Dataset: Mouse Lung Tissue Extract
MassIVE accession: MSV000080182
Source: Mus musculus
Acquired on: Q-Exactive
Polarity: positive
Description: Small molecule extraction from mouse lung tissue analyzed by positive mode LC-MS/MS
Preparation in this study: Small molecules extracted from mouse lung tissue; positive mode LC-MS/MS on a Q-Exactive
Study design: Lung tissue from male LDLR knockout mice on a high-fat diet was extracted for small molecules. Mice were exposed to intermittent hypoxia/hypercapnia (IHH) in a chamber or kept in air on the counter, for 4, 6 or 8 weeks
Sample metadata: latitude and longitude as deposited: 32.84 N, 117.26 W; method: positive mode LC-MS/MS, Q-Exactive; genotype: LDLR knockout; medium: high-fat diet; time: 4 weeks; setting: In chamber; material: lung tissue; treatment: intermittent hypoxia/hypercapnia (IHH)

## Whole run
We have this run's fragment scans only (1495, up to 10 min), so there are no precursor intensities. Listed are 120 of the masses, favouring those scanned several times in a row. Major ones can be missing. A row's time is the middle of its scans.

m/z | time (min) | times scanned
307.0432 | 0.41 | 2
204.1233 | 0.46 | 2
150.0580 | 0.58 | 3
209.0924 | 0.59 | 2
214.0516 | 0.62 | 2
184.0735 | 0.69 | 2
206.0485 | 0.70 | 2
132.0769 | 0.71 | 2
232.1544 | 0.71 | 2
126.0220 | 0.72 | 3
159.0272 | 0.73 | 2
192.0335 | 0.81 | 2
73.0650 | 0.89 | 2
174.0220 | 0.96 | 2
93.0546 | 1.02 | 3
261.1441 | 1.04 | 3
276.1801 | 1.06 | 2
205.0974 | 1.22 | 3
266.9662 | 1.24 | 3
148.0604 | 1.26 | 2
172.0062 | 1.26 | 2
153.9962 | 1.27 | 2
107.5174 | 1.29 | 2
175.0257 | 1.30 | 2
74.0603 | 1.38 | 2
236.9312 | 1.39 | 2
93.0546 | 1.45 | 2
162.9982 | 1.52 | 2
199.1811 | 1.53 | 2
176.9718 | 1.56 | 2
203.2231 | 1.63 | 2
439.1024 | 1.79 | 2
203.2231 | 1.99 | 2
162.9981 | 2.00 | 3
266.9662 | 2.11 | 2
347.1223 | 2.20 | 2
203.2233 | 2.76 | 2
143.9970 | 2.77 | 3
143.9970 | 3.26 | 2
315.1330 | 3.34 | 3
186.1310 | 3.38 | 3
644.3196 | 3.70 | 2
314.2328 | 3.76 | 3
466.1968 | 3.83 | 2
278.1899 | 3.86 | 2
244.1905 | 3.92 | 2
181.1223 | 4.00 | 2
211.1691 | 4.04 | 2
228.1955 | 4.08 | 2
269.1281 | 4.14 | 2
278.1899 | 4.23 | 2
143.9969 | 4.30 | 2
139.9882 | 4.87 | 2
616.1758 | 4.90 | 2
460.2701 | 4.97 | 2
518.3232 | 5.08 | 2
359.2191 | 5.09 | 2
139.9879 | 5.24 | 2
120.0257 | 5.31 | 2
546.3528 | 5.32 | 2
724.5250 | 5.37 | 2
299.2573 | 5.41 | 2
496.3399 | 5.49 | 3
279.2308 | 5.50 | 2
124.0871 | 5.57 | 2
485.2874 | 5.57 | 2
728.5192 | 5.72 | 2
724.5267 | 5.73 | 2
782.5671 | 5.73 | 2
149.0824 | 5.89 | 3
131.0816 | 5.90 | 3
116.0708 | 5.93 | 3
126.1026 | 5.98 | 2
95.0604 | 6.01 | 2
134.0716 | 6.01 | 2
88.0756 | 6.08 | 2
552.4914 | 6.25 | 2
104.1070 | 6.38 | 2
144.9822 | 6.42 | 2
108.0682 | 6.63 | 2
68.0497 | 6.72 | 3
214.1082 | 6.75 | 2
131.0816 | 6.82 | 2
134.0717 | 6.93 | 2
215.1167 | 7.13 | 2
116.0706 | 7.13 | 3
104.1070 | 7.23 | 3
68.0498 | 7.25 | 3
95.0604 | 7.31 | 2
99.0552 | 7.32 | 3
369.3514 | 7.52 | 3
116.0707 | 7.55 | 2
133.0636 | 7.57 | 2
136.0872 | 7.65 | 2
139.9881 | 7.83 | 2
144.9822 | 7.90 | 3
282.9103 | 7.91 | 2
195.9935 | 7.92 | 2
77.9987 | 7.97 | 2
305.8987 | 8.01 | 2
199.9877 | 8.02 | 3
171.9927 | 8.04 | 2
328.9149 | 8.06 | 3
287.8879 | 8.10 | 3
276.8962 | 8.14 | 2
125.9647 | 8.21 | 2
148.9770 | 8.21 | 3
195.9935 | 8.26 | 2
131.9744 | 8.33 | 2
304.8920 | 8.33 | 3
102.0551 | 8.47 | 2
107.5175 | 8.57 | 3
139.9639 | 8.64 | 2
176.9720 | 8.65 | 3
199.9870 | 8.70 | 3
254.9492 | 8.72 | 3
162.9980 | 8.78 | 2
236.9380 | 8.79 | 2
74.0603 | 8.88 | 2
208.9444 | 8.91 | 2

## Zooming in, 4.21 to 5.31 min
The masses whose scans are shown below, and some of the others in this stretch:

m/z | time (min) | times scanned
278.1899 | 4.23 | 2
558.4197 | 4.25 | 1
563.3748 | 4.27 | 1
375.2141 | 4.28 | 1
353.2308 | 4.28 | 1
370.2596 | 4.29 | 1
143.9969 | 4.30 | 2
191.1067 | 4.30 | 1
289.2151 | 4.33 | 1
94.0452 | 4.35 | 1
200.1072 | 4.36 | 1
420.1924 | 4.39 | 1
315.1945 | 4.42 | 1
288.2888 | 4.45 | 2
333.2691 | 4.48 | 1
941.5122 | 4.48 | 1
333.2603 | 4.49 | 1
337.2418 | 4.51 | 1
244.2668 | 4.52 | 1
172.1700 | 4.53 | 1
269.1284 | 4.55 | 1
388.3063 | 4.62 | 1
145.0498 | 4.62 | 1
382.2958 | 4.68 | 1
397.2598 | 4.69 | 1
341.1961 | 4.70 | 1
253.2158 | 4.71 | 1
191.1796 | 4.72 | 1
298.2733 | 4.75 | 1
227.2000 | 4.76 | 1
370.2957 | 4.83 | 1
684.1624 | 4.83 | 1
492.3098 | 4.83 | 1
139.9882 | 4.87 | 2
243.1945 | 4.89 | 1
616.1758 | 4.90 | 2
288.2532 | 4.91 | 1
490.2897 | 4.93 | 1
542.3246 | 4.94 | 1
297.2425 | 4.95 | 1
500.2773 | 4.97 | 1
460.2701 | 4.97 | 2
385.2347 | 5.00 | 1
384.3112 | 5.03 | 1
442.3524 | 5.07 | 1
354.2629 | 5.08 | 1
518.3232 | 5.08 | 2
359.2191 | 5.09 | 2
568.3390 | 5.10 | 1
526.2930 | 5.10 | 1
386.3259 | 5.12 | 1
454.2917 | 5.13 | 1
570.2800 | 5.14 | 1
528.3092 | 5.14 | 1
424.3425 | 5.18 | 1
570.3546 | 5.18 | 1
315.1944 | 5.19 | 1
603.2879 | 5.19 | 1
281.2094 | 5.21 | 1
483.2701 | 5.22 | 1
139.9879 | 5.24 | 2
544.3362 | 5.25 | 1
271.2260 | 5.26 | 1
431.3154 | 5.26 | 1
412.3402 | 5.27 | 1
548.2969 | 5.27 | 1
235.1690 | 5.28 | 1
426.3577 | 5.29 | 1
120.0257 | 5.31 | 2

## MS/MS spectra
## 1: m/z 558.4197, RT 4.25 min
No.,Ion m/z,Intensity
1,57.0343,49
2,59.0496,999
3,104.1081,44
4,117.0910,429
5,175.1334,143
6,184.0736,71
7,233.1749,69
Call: Best structure, with high confidence: PPG (9), CC(O)COC(C)COC(C)COC(C)COC(C)COC(C)COC(C)COC(C)COC(C)CO (C27H56O10, [M+NH4]+). Class: Organooxygen compounds.
Peak assignments: 57.0343 C3H5O+; 59.0496 C3H7O+; 117.0910 C6H13O2+; 175.1334 C9H19O3+; 233.1749 C12H25O4+
Ranked candidates for C27H56O10 [M+NH4]+: PPG (9), CC(O)COC(C)COC(C)COC(C)COC(C)COC(C)COC(C)COC(C)COC(C)CO 0.97; other 0.03

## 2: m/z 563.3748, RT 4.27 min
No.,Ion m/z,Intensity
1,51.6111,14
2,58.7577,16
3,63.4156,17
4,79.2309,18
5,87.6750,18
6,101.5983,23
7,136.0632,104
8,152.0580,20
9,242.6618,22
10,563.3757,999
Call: Comes out with scan 1, and the two masses fit one molecule, C27H56O10, as [M+NH4]+ there and [M+Na]+ here. So this ion is probably C27H56NaO10+.

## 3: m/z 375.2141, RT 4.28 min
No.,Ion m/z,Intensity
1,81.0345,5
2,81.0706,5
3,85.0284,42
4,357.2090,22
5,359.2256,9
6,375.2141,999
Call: [M+Na]+ of C20H32O5; best candidate, uncertain: Prostaglandin H2, CCCCCC(O)C=CC1C2CC(OO2)C1CC=CCCCC(=O)O.
Peak assignments: 81.0345 C5H5O+; 81.0706 C6H9+; 85.0284 C4H5O2+; 375.2141 C20H32NaO5+ (precursor)
Ranked candidates for C20H32O5 [M+Na]+: Prostaglandin H2, CCCCCC(O)C=CC1C2CC(OO2)C1CC=CCCCC(=O)O 0.68; other 0.32

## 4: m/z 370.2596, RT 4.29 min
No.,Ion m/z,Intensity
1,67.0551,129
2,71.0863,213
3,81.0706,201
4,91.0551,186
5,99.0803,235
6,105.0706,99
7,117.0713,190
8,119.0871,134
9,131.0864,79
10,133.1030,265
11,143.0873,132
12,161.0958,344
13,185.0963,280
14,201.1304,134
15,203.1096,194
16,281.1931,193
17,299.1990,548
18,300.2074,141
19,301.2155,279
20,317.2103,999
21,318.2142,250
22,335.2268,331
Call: Elutes with scan 3, and together they fit one molecule, C20H32O5, as [M+Na]+ there and [M+NH4]+ here. That would make the ion C20H36NO5+.
Peak assignments: 67.0551 C5H7+; 71.0863 C5H11+; 81.0706 C6H9+; 91.0551 C7H7+; 99.0803 C6H11O+; 105.0706 C8H9+; 131.0864 C10H11+; 161.0958 C11H13O+; 185.0963 C13H13O+; 299.1990 C20H27O2+; 300.2074 C20H28O2+•; 317.2103 C20H29O3+ (loss of 2 H2O + NH3)
Ranked candidates for C20H32O5 [M+NH4]+: 13,14-dihydro-15-keto Prostaglandin E2, CCCCCC(=O)CCC1C(O)CC(=O)C1CC=CCCCC(=O)O 0.31; other 0.69

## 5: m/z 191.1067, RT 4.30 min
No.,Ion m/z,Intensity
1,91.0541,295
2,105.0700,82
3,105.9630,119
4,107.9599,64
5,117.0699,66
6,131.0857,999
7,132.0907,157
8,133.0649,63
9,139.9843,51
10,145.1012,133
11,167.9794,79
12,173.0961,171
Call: Composition C12H15O2+; not identified further.
Peak assignments: 91.0541 C7H7+; 105.0700 C8H9+ (loss of C4H6O2); 117.0699 C9H9+ (loss of C3H6O2); 131.0857 C10H11+ (loss of C2H4O2); 133.0649 C9H9O+ (loss of C3H6O); 145.1012 C11H13+ (loss of CH2O2); 173.0961 C12H13O+ (loss of H2O)

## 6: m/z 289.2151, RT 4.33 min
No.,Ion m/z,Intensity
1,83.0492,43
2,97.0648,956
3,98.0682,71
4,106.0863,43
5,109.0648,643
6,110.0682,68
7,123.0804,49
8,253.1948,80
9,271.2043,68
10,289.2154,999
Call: Testosterone, C19H28O2, [M+H]+, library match (level 2). SMILES CC12CCC(=O)C=C1CCC1C2CCC2(C)C(O)CCC12.
Peak assignments: 83.0492 C5H7O+; 97.0648 C6H9O+; 109.0648 C7H9O+; 123.0804 C8H11O+; 253.1948 C19H25+ (loss of 2 H2O); 271.2043 C19H27O+ (loss of H2O); 289.2154 C19H29O2+ (precursor)

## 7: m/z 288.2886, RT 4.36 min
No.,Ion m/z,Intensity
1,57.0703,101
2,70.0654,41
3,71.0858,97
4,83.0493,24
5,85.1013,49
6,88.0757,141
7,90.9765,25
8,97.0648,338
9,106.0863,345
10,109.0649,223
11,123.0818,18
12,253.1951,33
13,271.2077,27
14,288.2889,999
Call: Composition C17H38NO2+; not identified further. Class: Fatty Acyls.
Peak assignments: 57.0703 C4H9+; 71.0858 C5H11+; 83.0493 C5H7O+; 85.1013 C6H13+; 97.0648 C6H9O+; 288.2889 C17H38NO2+ (precursor)

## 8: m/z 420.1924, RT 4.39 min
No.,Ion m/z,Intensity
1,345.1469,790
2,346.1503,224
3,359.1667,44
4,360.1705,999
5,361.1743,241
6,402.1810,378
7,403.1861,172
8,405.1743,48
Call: Best formula C22H27F2N3OS as [M+H]+; not identified further.
Peak assignments: 345.1469 C21H23F2S+ (loss of CH5N3O); 402.1810 C22H26F2N3S+ (loss of H2O)

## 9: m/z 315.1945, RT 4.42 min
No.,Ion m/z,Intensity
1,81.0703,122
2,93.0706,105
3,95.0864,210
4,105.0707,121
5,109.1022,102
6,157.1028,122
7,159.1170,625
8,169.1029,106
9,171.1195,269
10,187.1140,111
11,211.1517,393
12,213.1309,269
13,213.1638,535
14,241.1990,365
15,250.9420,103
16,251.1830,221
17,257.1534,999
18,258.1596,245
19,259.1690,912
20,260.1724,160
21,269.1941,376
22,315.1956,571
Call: Composition C20H27O3+; not identified further.
Peak assignments: 81.0703 C6H9+; 93.0706 C7H9+; 95.0864 C7H11+; 105.0707 C8H9+; 109.1022 C8H13+; 159.1170 C12H15+; 213.1638 C16H21+; 257.1534 C17H21O2+ (loss of C3H6O); 259.1690 C17H23O2+ (loss of C3H4O); 315.1956 C20H27O3+ (precursor)

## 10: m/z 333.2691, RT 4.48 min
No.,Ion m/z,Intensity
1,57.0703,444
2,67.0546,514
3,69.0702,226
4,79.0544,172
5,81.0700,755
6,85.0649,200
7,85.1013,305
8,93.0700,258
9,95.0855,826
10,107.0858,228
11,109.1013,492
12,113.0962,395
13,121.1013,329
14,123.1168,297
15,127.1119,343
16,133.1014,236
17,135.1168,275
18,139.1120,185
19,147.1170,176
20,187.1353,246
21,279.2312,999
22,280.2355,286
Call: By mass alone: 133.1014 C10H13+, 123.1168 C9H15+, 121.1013 C9H13+, 109.1013 C8H13+, 107.0858 C8H11+, 95.0855 C7H11+, 93.0700 C7H9+, 85.1013 C6H13+, 81.0700 C6H9+, 79.0544 C6H7+, 69.0702 C5H9+, 67.0546 C5H7+, 57.0703 C4H9+.

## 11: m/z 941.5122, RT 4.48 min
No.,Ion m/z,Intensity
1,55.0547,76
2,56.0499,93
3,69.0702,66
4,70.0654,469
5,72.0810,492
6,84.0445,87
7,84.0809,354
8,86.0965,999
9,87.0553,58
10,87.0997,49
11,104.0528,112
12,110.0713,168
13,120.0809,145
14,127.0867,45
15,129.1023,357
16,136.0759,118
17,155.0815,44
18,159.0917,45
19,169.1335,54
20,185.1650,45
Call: By mass alone: 120.0809 C8H10N+, 87.0553 C3H7N2O+, 86.0965 C5H12N+, 84.0809 C5H10N+, 84.0445 C4H6NO+, 72.0810 C4H10N+, 70.0654 C4H8N+, 69.0702 C5H9+, 56.0499 C3H6N+, 55.0547 C4H7+.

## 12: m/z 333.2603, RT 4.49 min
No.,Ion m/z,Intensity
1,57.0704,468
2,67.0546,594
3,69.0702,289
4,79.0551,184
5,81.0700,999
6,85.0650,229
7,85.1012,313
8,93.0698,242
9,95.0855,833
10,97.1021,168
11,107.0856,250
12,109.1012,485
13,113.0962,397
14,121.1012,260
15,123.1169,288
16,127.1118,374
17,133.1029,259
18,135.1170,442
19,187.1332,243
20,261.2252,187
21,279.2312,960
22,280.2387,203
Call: Likely formula C18H36O5 ([M+H]+, ion C18H37O5+). Class: Fatty Acyls.
Peak assignments: 57.0704 C4H9+; 67.0546 C5H7+; 69.0702 C5H9+; 79.0551 C6H7+; 81.0700 C6H9+; 85.0650 C5H9O+; 85.1012 C6H13+; 93.0698 C7H9+; 95.0855 C7H11+; 97.1021 C7H13+; 107.0856 C8H11+; 109.1012 C8H13+; 113.0962 C7H13O+; 121.1012 C9H13+; 123.1169 C9H15+; 127.1118 C8H15O+; 135.1170 C10H15+; 187.1332 C10H19O3+; 279.2312 C18H31O2+ (loss of 3 H2O)
Ranked candidates for C18H36O5 [M+H]+: CCCCCC(O)C(O)CC(O)CCCCCCCCC(=O)O (in silico) 0.05; 9,10,13-trihydroxystearic acid, CCCCCC(O)CCC(O)C(O)CCCCCCCC(=O)O 0.04; 9,12,13-trihydroxyoctadecanoic acid, CCCCCC(O)C(O)CCC(O)CCCCCCCC(=O)O (in silico) 0.03; other 0.88

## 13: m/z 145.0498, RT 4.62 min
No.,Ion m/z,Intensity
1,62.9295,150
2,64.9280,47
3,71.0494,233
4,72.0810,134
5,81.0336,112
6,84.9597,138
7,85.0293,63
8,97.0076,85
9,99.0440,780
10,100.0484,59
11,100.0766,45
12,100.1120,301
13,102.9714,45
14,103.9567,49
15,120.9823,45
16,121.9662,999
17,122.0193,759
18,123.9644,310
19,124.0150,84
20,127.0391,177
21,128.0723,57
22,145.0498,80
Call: Composition C6H9O4+; not identified further. Much of the strong signal is not assigned to this ion.

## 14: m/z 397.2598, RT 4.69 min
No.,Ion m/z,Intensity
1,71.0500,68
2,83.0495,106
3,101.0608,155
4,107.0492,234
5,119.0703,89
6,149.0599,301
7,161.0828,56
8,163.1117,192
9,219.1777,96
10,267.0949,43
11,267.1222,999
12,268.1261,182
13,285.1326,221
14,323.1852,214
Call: Likely CC(C)(C)c1cc(CCC(=O)OCC(CO)(CO)CO)cc(C(C)(C)C)c1O (C22H36O6, [M+H]+).
Peak assignments: 71.0500 C4H7O+; 83.0495 C5H7O+; 101.0608 C5H9O2+; 107.0492 C7H7O+ hydroxybenzyl; 119.0703 C5H11O3+ (piece *CC(CO)(CO)CO); 149.0599 C9H9O2+; 163.1117 C11H15O+; 267.1222 C14H19O5+; 285.1326 C14H21O6+; 323.1852 C18H27O5+ (loss of C4H10O)
Ranked candidates for C22H36O6 [M+H]+: CC(C)(C)c1cc(CCC(=O)OCC(CO)(CO)CO)cc(C(C)(C)C)c1O 0.70; CC(C)(C)c1cc(CCC(=O)C(O)C(CO)(CO)CO)cc(C(C)(C)C)c1O 0.03; other 0.27

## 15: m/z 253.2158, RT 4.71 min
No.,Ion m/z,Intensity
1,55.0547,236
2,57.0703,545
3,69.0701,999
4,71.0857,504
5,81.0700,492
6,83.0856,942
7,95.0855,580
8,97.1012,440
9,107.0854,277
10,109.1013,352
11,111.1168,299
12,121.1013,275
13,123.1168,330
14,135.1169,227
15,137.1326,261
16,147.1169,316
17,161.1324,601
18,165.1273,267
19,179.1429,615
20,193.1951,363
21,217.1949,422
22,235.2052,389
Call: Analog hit: FA 14:1 | [M+H]+ | delta +26.0157 | +C2H2. Likely C16H28O2, observed as [M+H]+. Likely change: C2H2 more (two carbons and a double bond). The formula is firmer than the structure.
Peak assignments: 55.0547 C4H7+; 57.0703 C4H9+; 69.0701 C5H9+; 71.0857 C5H11+; 81.0700 C6H9+; 83.0856 C6H11+; 95.0855 C7H11+; 97.1012 C7H13+; 107.0854 C8H11+; 109.1013 C8H13+; 111.1168 C8H15+; 121.1013 C9H13+; 123.1168 C9H15+; 135.1169 C10H15+; 137.1326 C10H17+; 165.1273 C11H17O+ (loss of C5H12O); 179.1429 C12H19O+ (loss of C4H10O); 217.1949 C16H25+ (loss of 2 H2O); 235.2052 C16H27O+ (loss of H2O)

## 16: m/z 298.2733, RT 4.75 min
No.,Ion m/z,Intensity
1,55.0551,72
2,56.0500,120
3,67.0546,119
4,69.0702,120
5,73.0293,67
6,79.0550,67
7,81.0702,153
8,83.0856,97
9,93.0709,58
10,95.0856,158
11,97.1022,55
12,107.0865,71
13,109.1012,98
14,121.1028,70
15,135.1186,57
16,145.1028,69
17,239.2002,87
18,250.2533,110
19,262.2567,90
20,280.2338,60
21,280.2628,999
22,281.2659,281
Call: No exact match. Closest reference: SPB 17:1;O2 ([M+H]+ 286.2741), shifted by +12.0000 (+C). Formula C18H35NO2, [M+H]+. Treat the relationship as a lead only.
Peak assignments: 55.0551 C4H7+; 56.0500 C3H6N+; 67.0546 C5H7+; 69.0702 C5H9+; 79.0550 C6H7+; 81.0702 C6H9+; 83.0856 C6H11+; 93.0709 C7H9+; 95.0856 C7H11+; 97.1022 C7H13+; 107.0865 C8H11+; 109.1012 C8H13+; 250.2533 C17H32N+ (loss of CH4O2); 280.2628 C18H34NO+ (loss of H2O)

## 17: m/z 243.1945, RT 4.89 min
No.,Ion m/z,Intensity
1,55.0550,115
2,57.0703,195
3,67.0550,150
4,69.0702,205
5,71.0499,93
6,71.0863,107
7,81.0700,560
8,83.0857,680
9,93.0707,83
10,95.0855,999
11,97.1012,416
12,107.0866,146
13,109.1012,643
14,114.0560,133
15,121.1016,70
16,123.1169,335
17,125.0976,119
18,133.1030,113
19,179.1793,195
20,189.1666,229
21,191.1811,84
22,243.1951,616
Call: Likely formula C14H26O3 ([M+H]+, ion C14H27O3+). Class: Fatty Acyls.
Peak assignments: 55.0550 C4H7+; 57.0703 C4H9+; 67.0550 C5H7+; 69.0702 C5H9+; 71.0499 C4H7O+; 71.0863 C5H11+; 81.0700 C6H9+; 83.0857 C6H11+; 93.0707 C7H9+; 95.0855 C7H11+; 97.1012 C7H13+; 107.0866 C8H11+; 109.1012 C8H13+; 121.1016 C9H13+; 123.1169 C9H15+; 179.1793 C13H23+ (loss of CH2O2 + H2O); 243.1951 C14H27O3+ (precursor)
Ranked candidates for C14H26O3 [M+H]+: 13-keto myristic acid, CC(=O)CCCCCCCCCCCC(=O)O 0.12; other 0.88

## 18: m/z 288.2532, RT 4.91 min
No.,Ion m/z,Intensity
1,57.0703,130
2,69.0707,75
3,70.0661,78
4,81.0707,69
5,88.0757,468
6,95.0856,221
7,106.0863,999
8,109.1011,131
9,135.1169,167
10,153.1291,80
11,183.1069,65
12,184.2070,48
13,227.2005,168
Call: Tentative: Lauryl diethanolamide (C16H33NO3, [M+H]+), CCCCCCCCCCCC(=O)N(CCO)CCO, or a close isomer. Chain isomers are possible. Belongs to Lipids and lipid-like molecules > Fatty Acyls.
Peak assignments: 70.0661 C4H8N+; 81.0707 C6H9+; 88.0757 C4H10NO+; 95.0856 C7H11+; 106.0863 C4H12NO2+; 109.1011 C8H13+; 227.2005 C14H27O2+ (loss of C2H7NO)

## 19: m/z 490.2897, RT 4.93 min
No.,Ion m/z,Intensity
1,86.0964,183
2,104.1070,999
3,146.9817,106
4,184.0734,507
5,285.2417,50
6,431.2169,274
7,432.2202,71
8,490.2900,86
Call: [M+Na]+ of LPC 14:0, C22H46NO7P; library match, given at the level the spectrum supports.
Peak assignments: 86.0964 C5H12N+; 104.1070 C5H14NO+; 146.9817 C2H5NaO4P+; 285.2417 C17H33O3+; 431.2169 C19H37NaO7P+ (loss of C3H9N); 490.2900 C22H46NNaO7P+ (precursor)

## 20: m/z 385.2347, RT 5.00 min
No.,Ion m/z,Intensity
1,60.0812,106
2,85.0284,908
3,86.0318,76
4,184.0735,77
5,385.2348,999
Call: Composition C22H34NaO4+; not identified further. This ion alone may not settle the call.
Peak assignments: 85.0284 C4H5O2+; 385.2348 C22H34NaO4+ (precursor)

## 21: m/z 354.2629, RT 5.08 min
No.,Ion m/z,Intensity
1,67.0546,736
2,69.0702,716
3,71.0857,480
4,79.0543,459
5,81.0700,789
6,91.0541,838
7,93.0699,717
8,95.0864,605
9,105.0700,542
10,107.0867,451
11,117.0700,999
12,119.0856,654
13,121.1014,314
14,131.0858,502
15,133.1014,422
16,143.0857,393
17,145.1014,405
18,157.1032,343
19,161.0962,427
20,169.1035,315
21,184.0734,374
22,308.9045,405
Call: Tentative: 14-hydroxy-14-(hydroxymethyl)-5,9-dimethyltetracyclo[11.2.1.0,.0,]hexadecane-5-carboxylic acid (C20H32O4, [M+NH4]+), CC1(C(=O)O)CCCC2(C)C3CCC4CC3(CCC12)CC4(O)CO, or a close isomer.
Peak assignments: 67.0546 C5H7+; 69.0702 C5H9+; 71.0857 C5H11+; 79.0543 C6H7+; 81.0700 C6H9+; 91.0541 C7H7+; 93.0699 C7H9+; 95.0864 C7H11+; 105.0700 C8H9+; 107.0867 C8H11+; 117.0700 C9H9+; 119.0856 C9H11+; 121.1014 C9H13+; 131.0858 C10H11+; 133.1014 C10H13+; 143.0857 C11H11+; 145.1014 C11H13+

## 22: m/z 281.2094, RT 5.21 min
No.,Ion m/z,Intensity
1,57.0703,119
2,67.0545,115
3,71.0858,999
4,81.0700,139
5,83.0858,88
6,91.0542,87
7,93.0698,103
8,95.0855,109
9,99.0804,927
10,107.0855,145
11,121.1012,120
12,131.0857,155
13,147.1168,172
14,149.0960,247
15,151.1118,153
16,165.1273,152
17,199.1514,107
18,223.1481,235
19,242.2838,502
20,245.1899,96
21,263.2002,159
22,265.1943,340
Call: Tentatively the lipid FA 17:3;O (C17H28O3, [M+H]+).
Peak assignments: 57.0703 C4H9+; 67.0545 C5H7+; 71.0858 C5H11+; 81.0700 C6H9+; 83.0858 C6H11+; 91.0542 C7H7+; 93.0698 C7H9+; 95.0855 C7H11+; 99.0804 C6H11O+; 107.0855 C8H11+; 121.1012 C9H13+; 131.0857 C10H11+; 147.1168 C11H15+; 149.0960 C10H13O+; 151.1118 C10H15O+; 165.1273 C11H17O+; 245.1899 C17H25O+ (loss of 2 H2O); 263.2002 C17H27O2+ (loss of H2O)

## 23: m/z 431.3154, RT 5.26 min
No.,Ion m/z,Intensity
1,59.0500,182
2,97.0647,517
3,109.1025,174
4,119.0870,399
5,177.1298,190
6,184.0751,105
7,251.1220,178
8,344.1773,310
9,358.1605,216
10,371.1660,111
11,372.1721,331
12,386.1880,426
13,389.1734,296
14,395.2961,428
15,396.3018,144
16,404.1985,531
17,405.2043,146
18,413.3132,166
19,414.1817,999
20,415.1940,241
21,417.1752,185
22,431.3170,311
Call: Ion formula probably C27H43O4+. Much of the strong signal is not assigned to this ion.

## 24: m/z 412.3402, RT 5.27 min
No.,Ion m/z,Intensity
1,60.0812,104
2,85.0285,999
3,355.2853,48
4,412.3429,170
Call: Composition C24H46NO4+; not identified further. Class: Fatty Acyls.
Peak assignments: 60.0812 C3H10N+; 85.0285 C4H5O2+; 355.2853 C21H39O4+ (loss of C3H7N); 412.3429 C24H46NO4+ (precursor)

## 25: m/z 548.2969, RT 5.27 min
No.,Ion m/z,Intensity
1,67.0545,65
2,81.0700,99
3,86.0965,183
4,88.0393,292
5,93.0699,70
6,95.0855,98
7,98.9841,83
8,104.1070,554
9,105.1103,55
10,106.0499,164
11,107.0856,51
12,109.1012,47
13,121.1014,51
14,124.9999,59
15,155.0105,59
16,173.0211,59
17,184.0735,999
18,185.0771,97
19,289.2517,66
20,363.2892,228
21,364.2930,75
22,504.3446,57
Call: Tentatively the lipid LPS 20:3 (C26H46NO9P, [M+H]+).
Peak assignments: 67.0545 C5H7+; 81.0700 C6H9+; 86.0965 C5H12N+; 88.0393 C3H6NO2+; 93.0699 C7H9+; 95.0855 C7H11+; 98.9841 H4O4P+; 104.1070 C5H14NO+; 106.0499 C3H8NO3+; 107.0856 C8H11+; 109.1012 C8H13+; 121.1014 C9H13+; 124.9999 C2H6O4P+; 155.0105 C3H8O5P+; 173.0211 C3H10O6P+; 184.0735 C5H15NO4P+; 289.2517 C20H33O+; 363.2892 C23H39O3+

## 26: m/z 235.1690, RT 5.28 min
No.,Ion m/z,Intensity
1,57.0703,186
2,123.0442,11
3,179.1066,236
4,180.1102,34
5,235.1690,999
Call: Likely 3,5-Ditert-butyl-4-hydroxybenzaldehyde, CC(C)(C)c1cc(C=O)cc(C(C)(C)C)c1O (C15H22O2, [M+H]+).
Peak assignments: 57.0703 C4H9+ (piece *C(C)(C)C); 123.0442 C7H7O2+; 179.1066 C11H15O2+ (piece *c1cc(C=O)cc(C(C)(C)C)c1O); 235.1690 C15H23O2+ (precursor)
Ranked candidates for C15H22O2 [M+H]+: 3,5-Ditert-butyl-4-hydroxybenzaldehyde, CC(C)(C)c1cc(C=O)cc(C(C)(C)C)c1O 0.87; 3,5-Di-tert-butylsalicylaldehyde, CC(C)(C)c1cc(C=O)c(O)c(C(C)(C)C)c1 0.06; other 0.07

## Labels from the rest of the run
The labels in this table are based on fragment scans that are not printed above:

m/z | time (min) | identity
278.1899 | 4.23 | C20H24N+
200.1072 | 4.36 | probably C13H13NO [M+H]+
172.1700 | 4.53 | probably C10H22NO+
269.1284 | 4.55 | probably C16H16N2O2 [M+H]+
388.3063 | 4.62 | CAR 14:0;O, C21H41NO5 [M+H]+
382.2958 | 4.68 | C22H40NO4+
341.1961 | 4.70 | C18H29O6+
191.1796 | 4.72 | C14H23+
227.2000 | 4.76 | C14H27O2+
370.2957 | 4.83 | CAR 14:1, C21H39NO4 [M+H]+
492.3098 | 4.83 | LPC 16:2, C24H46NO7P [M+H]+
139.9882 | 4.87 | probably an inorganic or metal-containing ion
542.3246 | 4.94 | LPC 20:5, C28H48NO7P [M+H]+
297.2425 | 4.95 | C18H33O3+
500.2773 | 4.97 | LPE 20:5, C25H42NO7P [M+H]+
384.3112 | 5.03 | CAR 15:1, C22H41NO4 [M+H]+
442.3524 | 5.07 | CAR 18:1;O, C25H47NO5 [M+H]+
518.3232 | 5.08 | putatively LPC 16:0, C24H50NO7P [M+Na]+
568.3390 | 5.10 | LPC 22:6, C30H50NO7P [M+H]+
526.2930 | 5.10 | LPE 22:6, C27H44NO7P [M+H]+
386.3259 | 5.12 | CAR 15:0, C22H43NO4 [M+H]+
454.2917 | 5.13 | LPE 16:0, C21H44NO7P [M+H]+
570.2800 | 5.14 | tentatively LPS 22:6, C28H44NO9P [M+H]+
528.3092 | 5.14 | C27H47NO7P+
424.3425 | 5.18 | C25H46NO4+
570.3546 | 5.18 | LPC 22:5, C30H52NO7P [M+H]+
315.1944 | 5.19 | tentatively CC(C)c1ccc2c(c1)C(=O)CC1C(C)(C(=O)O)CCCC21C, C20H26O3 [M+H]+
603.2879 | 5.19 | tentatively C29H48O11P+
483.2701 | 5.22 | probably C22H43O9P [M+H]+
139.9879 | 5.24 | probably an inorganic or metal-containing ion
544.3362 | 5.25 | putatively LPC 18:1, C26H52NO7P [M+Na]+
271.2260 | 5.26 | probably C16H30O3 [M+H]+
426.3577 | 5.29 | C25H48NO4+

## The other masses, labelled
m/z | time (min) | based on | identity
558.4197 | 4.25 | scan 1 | PPG (9), C27H56O10 [M+NH4]+, usually a lab contaminant
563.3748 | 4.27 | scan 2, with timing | probably [M+Na]+ of the molecule that gives 558.4197 (PPG (9)), usually a lab contaminant
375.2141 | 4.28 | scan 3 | tentatively Prostaglandin H2, C20H32O5 [M+Na]+
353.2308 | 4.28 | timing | probably [M+H]+ of the molecule that gives 375.2141 (tentatively Prostaglandin H2)
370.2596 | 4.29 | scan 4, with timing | probably [M+NH4]+ of the molecule that gives 375.2141 (tentatively Prostaglandin H2)
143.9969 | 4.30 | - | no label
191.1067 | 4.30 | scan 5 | C12H15O2+
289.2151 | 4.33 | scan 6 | putatively Testosterone, C19H28O2 [M+H]+
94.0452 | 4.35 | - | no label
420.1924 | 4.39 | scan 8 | probably C22H27F2N3OS [M+H]+
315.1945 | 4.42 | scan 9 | C20H27O3+
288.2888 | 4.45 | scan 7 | C17H38NO2+
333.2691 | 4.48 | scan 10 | no label
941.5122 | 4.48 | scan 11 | no label
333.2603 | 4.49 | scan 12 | probably C18H36O5 [M+H]+
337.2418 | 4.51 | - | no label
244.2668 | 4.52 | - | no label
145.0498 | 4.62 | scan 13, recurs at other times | probably C6H9O4+ (the spectrum may be mixed) (perhaps background, or a peak's tail)
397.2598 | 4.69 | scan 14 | likely CC(C)(C)c1cc(CCC(=O)OCC(CO)(CO)CO)cc(C(C)(C)C)c1O, C22H36O6 [M+H]+, usually a lab contaminant
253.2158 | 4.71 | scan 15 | probably C16H28O2 [M+H]+
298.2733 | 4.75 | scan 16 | probably C18H35NO2 [M+H]+
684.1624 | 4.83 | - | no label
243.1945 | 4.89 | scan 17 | probably C14H26O3 [M+H]+
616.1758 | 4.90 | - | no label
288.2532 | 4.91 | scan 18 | tentatively Lauryl diethanolamide or an isomer, C16H33NO3 [M+H]+, usually a lab contaminant
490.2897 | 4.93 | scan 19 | putatively LPC 14:0, C22H46NO7P [M+Na]+
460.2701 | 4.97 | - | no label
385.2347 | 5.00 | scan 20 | probably C22H34NaO4+
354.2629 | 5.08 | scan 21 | tentatively 14-hydroxy-14-(hydroxymethyl)-5,9-dimethyltetracyclo[11.2.1.0,.0,]hexadecane-5-carboxylic acid or an isomer, C20H32O4 [M+NH4]+
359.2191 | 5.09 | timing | probably [M+Na]+ of the molecule that gives 354.2629 (C20H32O4)
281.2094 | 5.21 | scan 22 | tentatively FA 17:3;O, C17H28O3 [M+H]+
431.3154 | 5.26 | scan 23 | tentatively C27H43O4+ (the spectrum may be mixed)
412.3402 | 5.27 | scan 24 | C24H46NO4+
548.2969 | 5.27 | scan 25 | tentatively LPS 20:3, C26H46NO9P [M+H]+
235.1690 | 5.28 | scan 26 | likely 3,5-Ditert-butyl-4-hydroxybenzaldehyde, C15H22O2 [M+H]+, usually a lab contaminant
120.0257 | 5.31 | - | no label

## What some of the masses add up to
- At 4.25 min, 2 masses probably come from one molecule, PPG (9) (C27H56O10), usually a lab contaminant: 558.4197 [M+NH4]+ and 563.3748 [M+Na]+.
- At 4.28 min, 3 masses probably come from one molecule, tentatively Prostaglandin H2 (C20H32O5): 375.2141 [M+Na]+, 353.2308 [M+H]+ and 370.2596 [M+NH4]+.
- At 5.08 min, 2 masses probably come from one molecule, tentatively 14-hydroxy-14-(hydroxymethyl)-5,9-dimethyltetracyclo[11.2.1.0,.0,]hexadecane-5-carboxylic acid or an isomer (C20H32O4): 354.2629 [M+NH4]+ and 359.2191 [M+Na]+.